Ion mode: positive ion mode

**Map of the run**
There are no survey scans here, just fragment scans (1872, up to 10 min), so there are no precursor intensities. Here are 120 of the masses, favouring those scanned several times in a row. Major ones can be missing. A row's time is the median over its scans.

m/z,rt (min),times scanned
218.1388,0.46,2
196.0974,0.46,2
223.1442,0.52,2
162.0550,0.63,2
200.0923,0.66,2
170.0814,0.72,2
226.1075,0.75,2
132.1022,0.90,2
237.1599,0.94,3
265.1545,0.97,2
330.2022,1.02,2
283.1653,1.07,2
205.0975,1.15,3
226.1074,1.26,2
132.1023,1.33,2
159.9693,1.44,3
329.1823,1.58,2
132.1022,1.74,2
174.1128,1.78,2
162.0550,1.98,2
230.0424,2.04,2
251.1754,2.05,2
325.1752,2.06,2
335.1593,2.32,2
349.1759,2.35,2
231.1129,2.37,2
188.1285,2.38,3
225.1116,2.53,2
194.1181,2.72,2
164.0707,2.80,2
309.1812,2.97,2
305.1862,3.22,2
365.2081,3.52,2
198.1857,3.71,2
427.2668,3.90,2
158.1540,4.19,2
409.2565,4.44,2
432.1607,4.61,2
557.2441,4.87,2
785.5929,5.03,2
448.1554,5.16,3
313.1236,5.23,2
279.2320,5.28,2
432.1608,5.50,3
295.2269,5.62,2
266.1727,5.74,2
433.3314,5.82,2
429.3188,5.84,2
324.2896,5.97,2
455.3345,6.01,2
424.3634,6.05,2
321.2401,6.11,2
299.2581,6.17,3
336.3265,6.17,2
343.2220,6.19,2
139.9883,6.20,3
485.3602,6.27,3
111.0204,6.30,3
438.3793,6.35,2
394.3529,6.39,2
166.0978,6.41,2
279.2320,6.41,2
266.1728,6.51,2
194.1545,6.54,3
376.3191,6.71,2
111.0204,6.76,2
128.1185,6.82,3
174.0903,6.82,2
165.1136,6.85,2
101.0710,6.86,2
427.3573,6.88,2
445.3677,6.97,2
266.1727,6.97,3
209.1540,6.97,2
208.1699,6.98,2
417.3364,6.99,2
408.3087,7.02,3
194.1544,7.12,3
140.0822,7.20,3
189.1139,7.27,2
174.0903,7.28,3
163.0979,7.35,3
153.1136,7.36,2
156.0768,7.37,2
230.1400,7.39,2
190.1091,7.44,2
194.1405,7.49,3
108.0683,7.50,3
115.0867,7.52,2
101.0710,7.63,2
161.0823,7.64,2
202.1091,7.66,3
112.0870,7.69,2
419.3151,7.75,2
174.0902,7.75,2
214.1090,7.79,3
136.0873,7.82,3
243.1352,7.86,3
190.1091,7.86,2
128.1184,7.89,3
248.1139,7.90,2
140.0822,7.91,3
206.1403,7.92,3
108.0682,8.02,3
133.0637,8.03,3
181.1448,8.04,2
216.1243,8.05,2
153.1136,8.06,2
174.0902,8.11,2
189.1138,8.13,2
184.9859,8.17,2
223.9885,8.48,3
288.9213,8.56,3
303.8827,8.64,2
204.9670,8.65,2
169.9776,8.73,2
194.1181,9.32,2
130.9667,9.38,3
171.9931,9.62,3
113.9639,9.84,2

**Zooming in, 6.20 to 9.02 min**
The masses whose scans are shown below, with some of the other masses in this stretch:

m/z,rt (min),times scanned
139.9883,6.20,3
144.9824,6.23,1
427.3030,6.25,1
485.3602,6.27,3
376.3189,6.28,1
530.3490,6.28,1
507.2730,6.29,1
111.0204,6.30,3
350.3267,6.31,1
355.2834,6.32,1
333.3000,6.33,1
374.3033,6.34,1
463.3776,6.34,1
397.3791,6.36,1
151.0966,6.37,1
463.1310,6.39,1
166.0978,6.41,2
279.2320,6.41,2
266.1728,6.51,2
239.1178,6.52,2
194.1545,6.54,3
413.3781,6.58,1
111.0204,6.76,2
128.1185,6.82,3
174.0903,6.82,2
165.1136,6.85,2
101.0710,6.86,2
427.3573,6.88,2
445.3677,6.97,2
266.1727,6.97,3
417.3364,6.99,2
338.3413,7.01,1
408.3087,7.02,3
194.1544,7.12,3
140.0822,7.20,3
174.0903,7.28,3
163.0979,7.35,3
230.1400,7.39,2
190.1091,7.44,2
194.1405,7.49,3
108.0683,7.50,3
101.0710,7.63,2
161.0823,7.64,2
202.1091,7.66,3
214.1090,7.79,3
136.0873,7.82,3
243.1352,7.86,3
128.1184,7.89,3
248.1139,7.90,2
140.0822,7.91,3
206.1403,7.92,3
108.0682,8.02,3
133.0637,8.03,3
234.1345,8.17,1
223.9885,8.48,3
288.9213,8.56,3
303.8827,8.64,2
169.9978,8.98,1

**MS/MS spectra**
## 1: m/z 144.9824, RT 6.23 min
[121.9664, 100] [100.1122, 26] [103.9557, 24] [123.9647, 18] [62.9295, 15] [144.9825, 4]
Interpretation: Reads as inorganic or metal-containing ion. Estimated probability 0.80.

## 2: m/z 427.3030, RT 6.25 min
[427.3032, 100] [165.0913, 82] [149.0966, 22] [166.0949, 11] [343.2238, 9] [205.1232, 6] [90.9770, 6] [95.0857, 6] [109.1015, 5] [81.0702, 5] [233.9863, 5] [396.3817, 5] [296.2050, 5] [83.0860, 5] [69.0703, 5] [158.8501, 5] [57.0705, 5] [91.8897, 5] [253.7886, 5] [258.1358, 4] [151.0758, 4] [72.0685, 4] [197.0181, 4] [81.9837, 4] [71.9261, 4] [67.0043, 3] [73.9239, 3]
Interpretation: By mass alone: 165.0913 C10H13O2+, 151.0758 C9H11O2+, 149.0966 C10H13O+, 109.1015 C8H13+, 95.0857 C7H11+, 83.0860 C6H11+, 81.0702 C6H9+, 69.0703 C5H9+, 57.0705 C4H9+.

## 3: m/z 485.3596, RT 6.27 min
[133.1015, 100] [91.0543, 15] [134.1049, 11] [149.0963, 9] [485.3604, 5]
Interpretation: C29H50NaO4+; most likely C29H50O4 as [M+Na]+. No structure assigned. This ion alone may not settle the call. Estimated probability 0.75.
Peak formulas, by exact mass:
- 91.0543 C7H7+
- 133.1015 C10H13+
- 149.0963 C10H13O+
- 485.3604 C29H50NaO4+ (precursor)

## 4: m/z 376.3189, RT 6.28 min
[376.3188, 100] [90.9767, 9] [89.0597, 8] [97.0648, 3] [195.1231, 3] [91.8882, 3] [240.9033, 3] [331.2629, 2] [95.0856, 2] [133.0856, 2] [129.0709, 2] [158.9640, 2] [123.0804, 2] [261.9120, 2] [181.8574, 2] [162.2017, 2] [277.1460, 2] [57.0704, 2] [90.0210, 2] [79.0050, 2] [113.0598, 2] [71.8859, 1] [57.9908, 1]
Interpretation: By mass alone: 133.0856 C6H13O3+, 123.0804 C8H11O+, 113.0598 C6H9O2+, 97.0648 C6H9O+, 95.0856 C7H11+, 89.0597 C4H9O2+, 57.0704 C4H9+. Often a marker: 133.0856 (polyethylene glycol unit), 89.0597 (polyethylene glycol unit); isomers are possible.

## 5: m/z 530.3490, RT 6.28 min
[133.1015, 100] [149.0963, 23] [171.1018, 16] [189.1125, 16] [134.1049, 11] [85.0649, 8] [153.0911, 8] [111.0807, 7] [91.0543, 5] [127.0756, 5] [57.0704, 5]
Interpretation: C31H48NO6+; most likely C31H44O6 as [M+NH4]+. No structure assigned. Estimated probability 0.89.
Peak formulas, by exact mass:
- 57.0704 C4H9+
- 85.0649 C5H9O+
- 91.0543 C7H7+
- 111.0807 C7H11O+
- 127.0756 C7H11O2+
- 133.1015 C10H13+
- 149.0963 C10H13O+
- 153.0911 C9H13O2+
- 171.1018 C9H15O3+
- 189.1125 C9H17O4+

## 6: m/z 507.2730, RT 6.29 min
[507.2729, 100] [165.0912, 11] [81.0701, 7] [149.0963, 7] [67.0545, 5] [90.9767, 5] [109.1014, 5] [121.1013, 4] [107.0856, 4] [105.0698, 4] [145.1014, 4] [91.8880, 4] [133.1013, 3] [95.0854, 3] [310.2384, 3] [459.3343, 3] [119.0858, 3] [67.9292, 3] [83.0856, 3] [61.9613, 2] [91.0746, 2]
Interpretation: [M+Na]+ of C29H40O6, probably CCCc1ccc(C2OC(C(O)CO)C3OC(c4ccc(CCC)cc4)OC(CCC)C3O2)cc1. This ion alone may not settle the call. Estimated probability 0.71.
Peak formulas, by exact mass:
- 67.0545 C5H7+
- 81.0701 C6H9+
- 83.0856 C6H11+
- 91.0746 C4H11O2+
- 95.0854 C7H11+
- 105.0698 C8H9+
- 107.0856 C8H11+
- 109.1014 C8H13+
- 119.0858 C9H11+ from *c1ccc(CCC)cc1
- 121.1013 C9H13+ from *c1ccc(CCC)cc1
- 133.1013 C10H13+
- 145.1014 C11H13+
- 149.0963 C10H13O+
- 165.0912 C10H13O2+
- 507.2729 C29H40NaO6+ (precursor)

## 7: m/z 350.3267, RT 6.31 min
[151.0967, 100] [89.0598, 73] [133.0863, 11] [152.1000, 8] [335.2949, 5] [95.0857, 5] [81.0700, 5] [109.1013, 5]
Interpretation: Tentatively 2-[2-(2-tridecoxyethoxy)ethoxy]ethanol, CCCCCCCCCCCCCOCCOCCOCCO or a related isomer (C19H40O4, [M+NH4]+). Estimated probability 0.50. Likely class: Organooxygen compounds.
Peak formulas, by exact mass:
- 81.0700 C6H9+
- 95.0857 C7H11+
- 109.1013 C8H13+
- 151.0967 C6H15O4+

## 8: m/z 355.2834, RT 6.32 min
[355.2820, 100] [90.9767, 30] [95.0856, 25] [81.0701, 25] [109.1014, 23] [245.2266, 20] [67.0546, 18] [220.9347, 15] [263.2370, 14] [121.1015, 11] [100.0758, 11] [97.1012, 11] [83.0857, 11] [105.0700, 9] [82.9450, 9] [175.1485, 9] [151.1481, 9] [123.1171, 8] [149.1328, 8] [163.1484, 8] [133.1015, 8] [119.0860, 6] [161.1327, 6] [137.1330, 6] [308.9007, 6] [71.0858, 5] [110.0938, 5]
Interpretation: Comes out with scan 7, and together they fit one molecule, C19H40O4, as [M+NH4]+ there and [M+Na]+ here. Without that clue: By mass alone: 163.1484 C12H19+, 151.1481 C11H19+, 149.1328 C11H17+, 137.1330 C10H17+, 133.1015 C10H13+, 123.1171 C9H15+, 121.1015 C9H13+, 119.0860 C9H11+, 109.1014 C8H13+, 105.0700 C8H9+, 100.0758 C5H10NO+, 97.1012 C7H13+, 95.0856 C7H11+, 83.0857 C6H11+, 81.0701 C6H9+, 71.0858 C5H11+, 67.0546 C5H7+.

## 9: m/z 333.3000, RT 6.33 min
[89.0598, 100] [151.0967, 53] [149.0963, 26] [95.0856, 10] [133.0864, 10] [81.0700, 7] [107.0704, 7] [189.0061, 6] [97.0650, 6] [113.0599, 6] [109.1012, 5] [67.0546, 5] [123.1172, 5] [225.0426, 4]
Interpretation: Comes out with scan 7, and together they fit one molecule, C19H40O4, as [M+NH4]+ there and [M+H]+ here. The ion is then C19H41O4+.
Structure candidates for C19H40O4 [M+H]+, most likely first:
- 2-[2-(2-tridecoxyethoxy)ethoxy]ethanol, CCCCCCCCCCCCCOCCOCCOCCO (49%)
- 2-[2-[2-(11-methyldodecoxy)ethoxy]ethoxy]ethanol, CC(C)CCCCCCCCCCOCCOCCOCCO (3%)
- not listed (48%)
Peak formulas, by exact mass:
- 67.0546 C5H7+
- 81.0700 C6H9+
- 95.0856 C7H11+
- 97.0650 C6H9O+
- 107.0704 C4H11O3+
- 109.1012 C8H13+
- 113.0599 C6H9O2+
- 123.1172 C9H15+
- 151.0967 C6H15O4+

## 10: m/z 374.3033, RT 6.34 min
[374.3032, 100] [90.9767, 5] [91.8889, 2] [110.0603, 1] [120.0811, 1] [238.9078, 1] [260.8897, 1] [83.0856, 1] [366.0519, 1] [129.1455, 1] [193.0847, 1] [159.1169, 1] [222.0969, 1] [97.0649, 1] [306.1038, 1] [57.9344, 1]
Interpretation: Composition C22H41NNaO2+; not identified further. This ion alone may not settle the call.

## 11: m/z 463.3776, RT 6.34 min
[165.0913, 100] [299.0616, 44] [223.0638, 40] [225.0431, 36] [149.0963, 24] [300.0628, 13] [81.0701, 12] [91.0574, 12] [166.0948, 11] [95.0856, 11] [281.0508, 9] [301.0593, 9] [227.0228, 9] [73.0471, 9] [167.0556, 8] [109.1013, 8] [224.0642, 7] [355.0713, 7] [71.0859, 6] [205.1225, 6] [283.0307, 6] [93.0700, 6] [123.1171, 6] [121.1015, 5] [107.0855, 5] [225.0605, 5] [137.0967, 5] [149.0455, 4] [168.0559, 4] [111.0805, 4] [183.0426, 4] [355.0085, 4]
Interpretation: Elutes with scan 3, and together they fit one molecule, C29H50O4, as [M+Na]+ there and [M+H]+ here. Tentatively Cc1c(C)c2c(c(C)c1O)CCC(C)(CCCC(C)CCCC(C)(O)CCCC(C)(C)O)O2 or a related isomer (C29H50O4, [M+H]+). Much of the strong signal is not assigned to this ion.

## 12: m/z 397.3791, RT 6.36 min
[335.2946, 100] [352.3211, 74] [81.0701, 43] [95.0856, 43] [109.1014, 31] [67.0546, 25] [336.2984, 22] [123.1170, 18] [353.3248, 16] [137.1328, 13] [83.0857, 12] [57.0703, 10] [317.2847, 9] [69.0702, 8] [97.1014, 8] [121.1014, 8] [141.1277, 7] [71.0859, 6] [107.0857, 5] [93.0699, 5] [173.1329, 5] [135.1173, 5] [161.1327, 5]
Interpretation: Mass differences fit C2H7N to 352.3211. By mass alone: 141.1277 C9H17O+, 137.1328 C10H17+, 123.1170 C9H15+, 121.1014 C9H13+, 109.1014 C8H13+, 107.0857 C8H11+, 97.1014 C7H13+, 95.0856 C7H11+, 83.0857 C6H11+, 81.0701 C6H9+, 71.0859 C5H11+, 69.0702 C5H9+, 67.0546 C5H7+, 57.0703 C4H9+. Candidate ion formulas, none certain: C24H49N2O2+, score 0.25.

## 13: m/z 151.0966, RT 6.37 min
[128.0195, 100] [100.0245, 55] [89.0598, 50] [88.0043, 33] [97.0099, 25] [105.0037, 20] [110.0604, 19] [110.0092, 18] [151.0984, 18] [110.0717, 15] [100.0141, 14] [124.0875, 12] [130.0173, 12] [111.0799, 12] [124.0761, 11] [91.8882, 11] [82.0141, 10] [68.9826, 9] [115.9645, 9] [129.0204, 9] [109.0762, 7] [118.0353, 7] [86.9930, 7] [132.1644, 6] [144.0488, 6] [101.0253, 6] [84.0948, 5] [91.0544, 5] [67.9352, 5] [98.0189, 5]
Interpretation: Composition C6H15O4+; not identified further. Possibly formed in the source. Much of the strong signal is not assigned to this ion.

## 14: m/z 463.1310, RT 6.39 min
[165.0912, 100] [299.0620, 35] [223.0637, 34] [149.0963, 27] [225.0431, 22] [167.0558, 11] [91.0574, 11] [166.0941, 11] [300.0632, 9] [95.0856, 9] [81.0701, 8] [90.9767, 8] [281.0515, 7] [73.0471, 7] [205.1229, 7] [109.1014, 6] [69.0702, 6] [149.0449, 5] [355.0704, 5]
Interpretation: Reads as siloxane background ion. Estimated probability 0.91.

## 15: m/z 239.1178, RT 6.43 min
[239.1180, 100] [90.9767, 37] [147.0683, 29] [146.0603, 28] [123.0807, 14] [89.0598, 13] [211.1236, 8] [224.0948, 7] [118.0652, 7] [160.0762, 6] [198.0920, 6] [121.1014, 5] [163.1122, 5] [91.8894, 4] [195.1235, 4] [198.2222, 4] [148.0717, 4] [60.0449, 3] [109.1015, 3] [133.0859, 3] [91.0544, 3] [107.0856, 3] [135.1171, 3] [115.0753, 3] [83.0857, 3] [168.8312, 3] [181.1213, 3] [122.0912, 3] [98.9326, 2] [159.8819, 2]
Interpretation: Tentative composition C15H15N2O+. This spectrum alone may not be enough to confirm it. Estimated probability 0.84.
Peak formulas, by exact mass:
- 60.0449 C2H6NO+
- 91.0544 C7H7+
- 107.0856 C8H11+
- 118.0652 C8H8N+
- 123.0807 C8H11O+
- 146.0603 C9H8NO+ (loss of C6H7N)
- 147.0683 C9H9NO+•
- 160.0762 C10H10NO+ (loss of C5H5N)
- 198.0920 C13H12NO+ (loss of C2H3N)
- 211.1236 C14H15N2+ (loss of CO)
- 224.0948 C14H12N2O+•
- 239.1180 C15H15N2O+ (precursor)

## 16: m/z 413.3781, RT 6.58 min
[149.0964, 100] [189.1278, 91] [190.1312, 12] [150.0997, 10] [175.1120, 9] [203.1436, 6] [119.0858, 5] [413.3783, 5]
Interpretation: Composition C29H49O+; not identified further. Estimated probability 1.00.
Peak formulas, by exact mass:
- 119.0858 C9H11+
- 149.0964 C10H13O+
- 175.1120 C12H15O+
- 189.1278 C13H17O+
- 203.1436 C14H19O+
- 413.3783 C29H49O+ (precursor)

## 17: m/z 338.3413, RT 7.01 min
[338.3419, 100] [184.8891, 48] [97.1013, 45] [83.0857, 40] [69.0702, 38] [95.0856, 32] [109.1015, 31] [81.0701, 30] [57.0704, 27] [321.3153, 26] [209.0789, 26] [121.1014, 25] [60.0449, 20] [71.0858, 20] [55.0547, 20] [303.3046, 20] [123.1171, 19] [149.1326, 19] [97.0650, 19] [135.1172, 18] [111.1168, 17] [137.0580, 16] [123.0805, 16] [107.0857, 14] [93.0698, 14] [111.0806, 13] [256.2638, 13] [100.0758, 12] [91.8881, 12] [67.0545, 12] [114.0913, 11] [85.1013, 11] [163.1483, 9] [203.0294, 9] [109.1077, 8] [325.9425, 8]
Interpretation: Composition C22H44NO+; not identified further. Estimated probability 1.00.
Peak formulas, by exact mass:
- 55.0547 C4H7+
- 57.0704 C4H9+
- 60.0449 C2H6NO+
- 67.0545 C5H7+
- 69.0702 C5H9+
- 71.0858 C5H11+
- 81.0701 C6H9+
- 83.0857 C6H11+
- 85.1013 C6H13+
- 93.0698 C7H9+
- 95.0856 C7H11+
- 97.0650 C6H9O+
- 97.1013 C7H13+
- 100.0758 C5H10NO+
- 107.0857 C8H11+
- 109.1015 C8H13+
- 111.0806 C7H11O+
- 111.1168 C8H15+
- 114.0913 C6H12NO+
- 121.1014 C9H13+
- 123.0805 C8H11O+
- 123.1171 C9H15+
- 135.1172 C10H15+
- 149.1326 C11H17+
- 163.1483 C12H19+
- 256.2638 C16H34NO+ (loss of C6H10)
- 303.3046 C22H39+ (loss of H2O + NH3)
- 321.3153 C22H41O+ (loss of NH3)
- 338.3419 C22H44NO+ (precursor)

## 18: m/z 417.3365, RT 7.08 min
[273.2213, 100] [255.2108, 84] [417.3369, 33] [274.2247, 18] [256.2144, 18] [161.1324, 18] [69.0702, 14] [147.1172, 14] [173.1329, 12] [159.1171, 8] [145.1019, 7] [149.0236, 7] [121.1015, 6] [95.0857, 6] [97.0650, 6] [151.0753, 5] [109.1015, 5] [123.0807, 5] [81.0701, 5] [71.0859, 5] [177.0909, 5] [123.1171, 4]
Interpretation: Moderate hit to Tigogenin, C1CC2(C)C(CC3OC4(CCC(C)CO4)C(C)C32)C2CCC3CC(O)CCC3(C)C12; C27H44O3 as [M+H]+. The formula is firmer than the structure.
Peak formulas, by exact mass:
- 69.0702 C5H9+
- 81.0701 C6H9+
- 95.0857 C7H11+
- 97.0650 C6H9O+
- 109.1015 C8H13+
- 121.1015 C9H13+
- 145.1019 C11H13+
- 147.1172 C11H15+
- 159.1171 C12H15+
- 161.1324 C12H17+
- 173.1329 C13H17+
- 255.2108 C19H27+
- 273.2213 C19H29O+
- 417.3369 C27H45O3+ (precursor)

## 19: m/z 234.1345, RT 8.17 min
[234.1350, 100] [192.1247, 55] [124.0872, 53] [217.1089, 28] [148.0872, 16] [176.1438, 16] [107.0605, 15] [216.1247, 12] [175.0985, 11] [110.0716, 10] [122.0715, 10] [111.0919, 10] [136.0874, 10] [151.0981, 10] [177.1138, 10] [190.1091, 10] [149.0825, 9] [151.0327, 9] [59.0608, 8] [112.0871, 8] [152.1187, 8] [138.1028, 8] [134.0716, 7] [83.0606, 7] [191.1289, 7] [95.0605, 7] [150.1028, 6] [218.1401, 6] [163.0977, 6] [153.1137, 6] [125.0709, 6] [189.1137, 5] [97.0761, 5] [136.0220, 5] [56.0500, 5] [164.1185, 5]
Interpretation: Composition C11H16N5O+; not identified further. A better scan would help confirm this. Estimated probability 0.91.
Peak formulas, by exact mass:
- 56.0500 C3H6N+
- 59.0608 C2H7N2+
- 83.0606 C4H7N2+
- 95.0605 C5H7N2+
- 97.0761 C5H9N2+
- 107.0605 C6H7N2+
- 110.0716 C5H8N3+
- 111.0919 C6H11N2+
- 112.0871 C5H10N3+
- 122.0715 C6H8N3+
- 124.0872 C6H10N3+
- 125.0709 C6H9N2O+
- 134.0716 C7H8N3+
- 136.0874 C7H10N3+ (loss of C4H6N2O)
- 138.1028 C7H12N3+ (loss of C4H4N2O)
- 148.0872 C8H10N3+ (loss of C3H6N2O)
- 149.0825 C7H9N4+ (loss of C4H7NO)
- 150.1028 C8H12N3+ (loss of C3H4N2O)
- 151.0981 C7H11N4+ (loss of C4H5NO)
- 152.1187 C8H14N3+ (loss of C3H2N2O)
- 153.1137 C7H13N4+ (loss of C4H3NO)
- 163.0977 C8H11N4+ (loss of C3H5NO)
- 164.1185 C9H14N3+ (loss of C2H2N2O)
- 175.0985 C9H11N4+ (loss of C2H5NO)
- 189.1137 C10H13N4+ (loss of CH3NO)
- 190.1091 C9H12N5+ (loss of C2H4O)
- 191.1289 C10H15N4+ (loss of HNCO)
- 192.1247 C9H14N5+ (loss of C2H2O)
- 216.1247 C11H14N5+ (loss of H2O)
- 217.1089 C11H13N4O+ (loss of NH3)
- 234.1350 C11H16N5O+ (precursor)

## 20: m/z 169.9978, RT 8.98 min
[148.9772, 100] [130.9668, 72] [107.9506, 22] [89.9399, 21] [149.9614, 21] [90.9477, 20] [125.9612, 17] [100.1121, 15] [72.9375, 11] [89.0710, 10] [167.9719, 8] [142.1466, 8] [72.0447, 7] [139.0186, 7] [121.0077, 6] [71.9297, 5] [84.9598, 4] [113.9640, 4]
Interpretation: Reads as inorganic or metal-containing ion. Estimated probability 0.80.

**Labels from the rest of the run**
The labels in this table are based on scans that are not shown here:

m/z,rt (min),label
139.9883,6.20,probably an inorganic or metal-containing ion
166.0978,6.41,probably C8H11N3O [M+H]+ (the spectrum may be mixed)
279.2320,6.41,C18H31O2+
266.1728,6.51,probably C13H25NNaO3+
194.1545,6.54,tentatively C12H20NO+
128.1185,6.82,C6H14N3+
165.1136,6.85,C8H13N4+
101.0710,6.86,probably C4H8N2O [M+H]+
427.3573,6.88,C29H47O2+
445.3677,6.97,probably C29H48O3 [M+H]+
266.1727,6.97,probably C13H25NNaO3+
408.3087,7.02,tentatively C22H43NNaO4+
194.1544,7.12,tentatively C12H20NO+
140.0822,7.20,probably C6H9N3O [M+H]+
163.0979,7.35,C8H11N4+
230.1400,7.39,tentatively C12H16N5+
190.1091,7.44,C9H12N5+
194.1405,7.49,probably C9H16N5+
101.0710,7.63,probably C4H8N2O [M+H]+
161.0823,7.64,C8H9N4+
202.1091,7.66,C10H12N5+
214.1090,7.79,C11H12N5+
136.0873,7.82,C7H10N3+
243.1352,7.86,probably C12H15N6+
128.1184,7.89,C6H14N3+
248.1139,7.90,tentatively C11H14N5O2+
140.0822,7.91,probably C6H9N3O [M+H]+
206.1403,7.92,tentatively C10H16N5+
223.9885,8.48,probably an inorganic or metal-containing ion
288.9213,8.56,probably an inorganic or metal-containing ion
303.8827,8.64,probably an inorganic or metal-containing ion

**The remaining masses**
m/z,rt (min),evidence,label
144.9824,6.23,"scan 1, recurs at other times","probably an inorganic or metal-containing ion (perhaps background, or a peak's tail)"
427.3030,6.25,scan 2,not assigned
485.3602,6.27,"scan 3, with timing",probably [M+Na]+ of the molecule that gives 463.3776 (C29H50O4)
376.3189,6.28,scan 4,not assigned
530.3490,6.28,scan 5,probably C31H44O6 [M+NH4]+
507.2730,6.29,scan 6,"likely CCCc1ccc(C2OC(C(O)CO)C3OC(c4ccc(CCC)cc4)OC(CCC)C3O2)cc1, C29H40O6 [M+Na]+"
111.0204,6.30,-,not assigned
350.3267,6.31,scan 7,"tentatively 2-[2-(2-tridecoxyethoxy)ethoxy]ethanol or an isomer, C19H40O4 [M+NH4]+, usually a lab contaminant"
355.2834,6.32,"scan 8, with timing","probably [M+Na]+ of the molecule that gives 350.3267 (tentatively 2-[2-(2-tridecoxyethoxy)ethoxy]ethanol or an isomer), usually a lab contaminant"
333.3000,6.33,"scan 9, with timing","probably [M+H]+ of the molecule that gives 350.3267 (tentatively 2-[2-(2-tridecoxyethoxy)ethoxy]ethanol or an isomer), usually a lab contaminant"
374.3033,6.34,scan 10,probably C22H41NNaO2+
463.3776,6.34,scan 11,"tentatively Cc1c(C)c2c(c(C)c1O)CCC(C)(CCCC(C)CCCC(C)(O)CCCC(C)(C)O)O2 or an isomer, C29H50O4 [M+H]+ (the spectrum may be mixed)"
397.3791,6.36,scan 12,not assigned
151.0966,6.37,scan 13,probably C6H15O4+ (the spectrum may be mixed)
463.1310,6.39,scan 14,probably a siloxane background ion
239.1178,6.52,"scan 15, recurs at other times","tentatively C15H15N2O+ (perhaps background, or a peak's tail)"
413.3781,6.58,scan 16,C29H49O+
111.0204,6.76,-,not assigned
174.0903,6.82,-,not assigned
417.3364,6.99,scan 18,"tentatively Tigogenin or an isomer, C27H44O3 [M+H]+"
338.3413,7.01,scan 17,C22H44NO+
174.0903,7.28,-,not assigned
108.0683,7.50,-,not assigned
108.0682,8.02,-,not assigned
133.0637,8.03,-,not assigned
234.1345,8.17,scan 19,probably C11H16N5O+
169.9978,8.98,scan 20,probably an inorganic or metal-containing ion

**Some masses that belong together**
- At 6.31 min, 3 masses probably come from one molecule, tentatively 2-[2-(2-tridecoxyethoxy)ethoxy]ethanol or an isomer (C19H40O4), usually a lab contaminant: 350.3267 [M+NH4]+, 333.3000 [M+H]+ and 355.2834 [M+Na]+.
- At 6.34 min, 2 masses probably come from one molecule, tentatively Cc1c(C)c2c(c(C)c1O)CCC(C)(CCCC(C)CCCC(C)(O)CCCC(C)(C)O)O2 or an isomer (C29H50O4): 463.3776 [M+H]+ and 485.3602 [M+Na]+.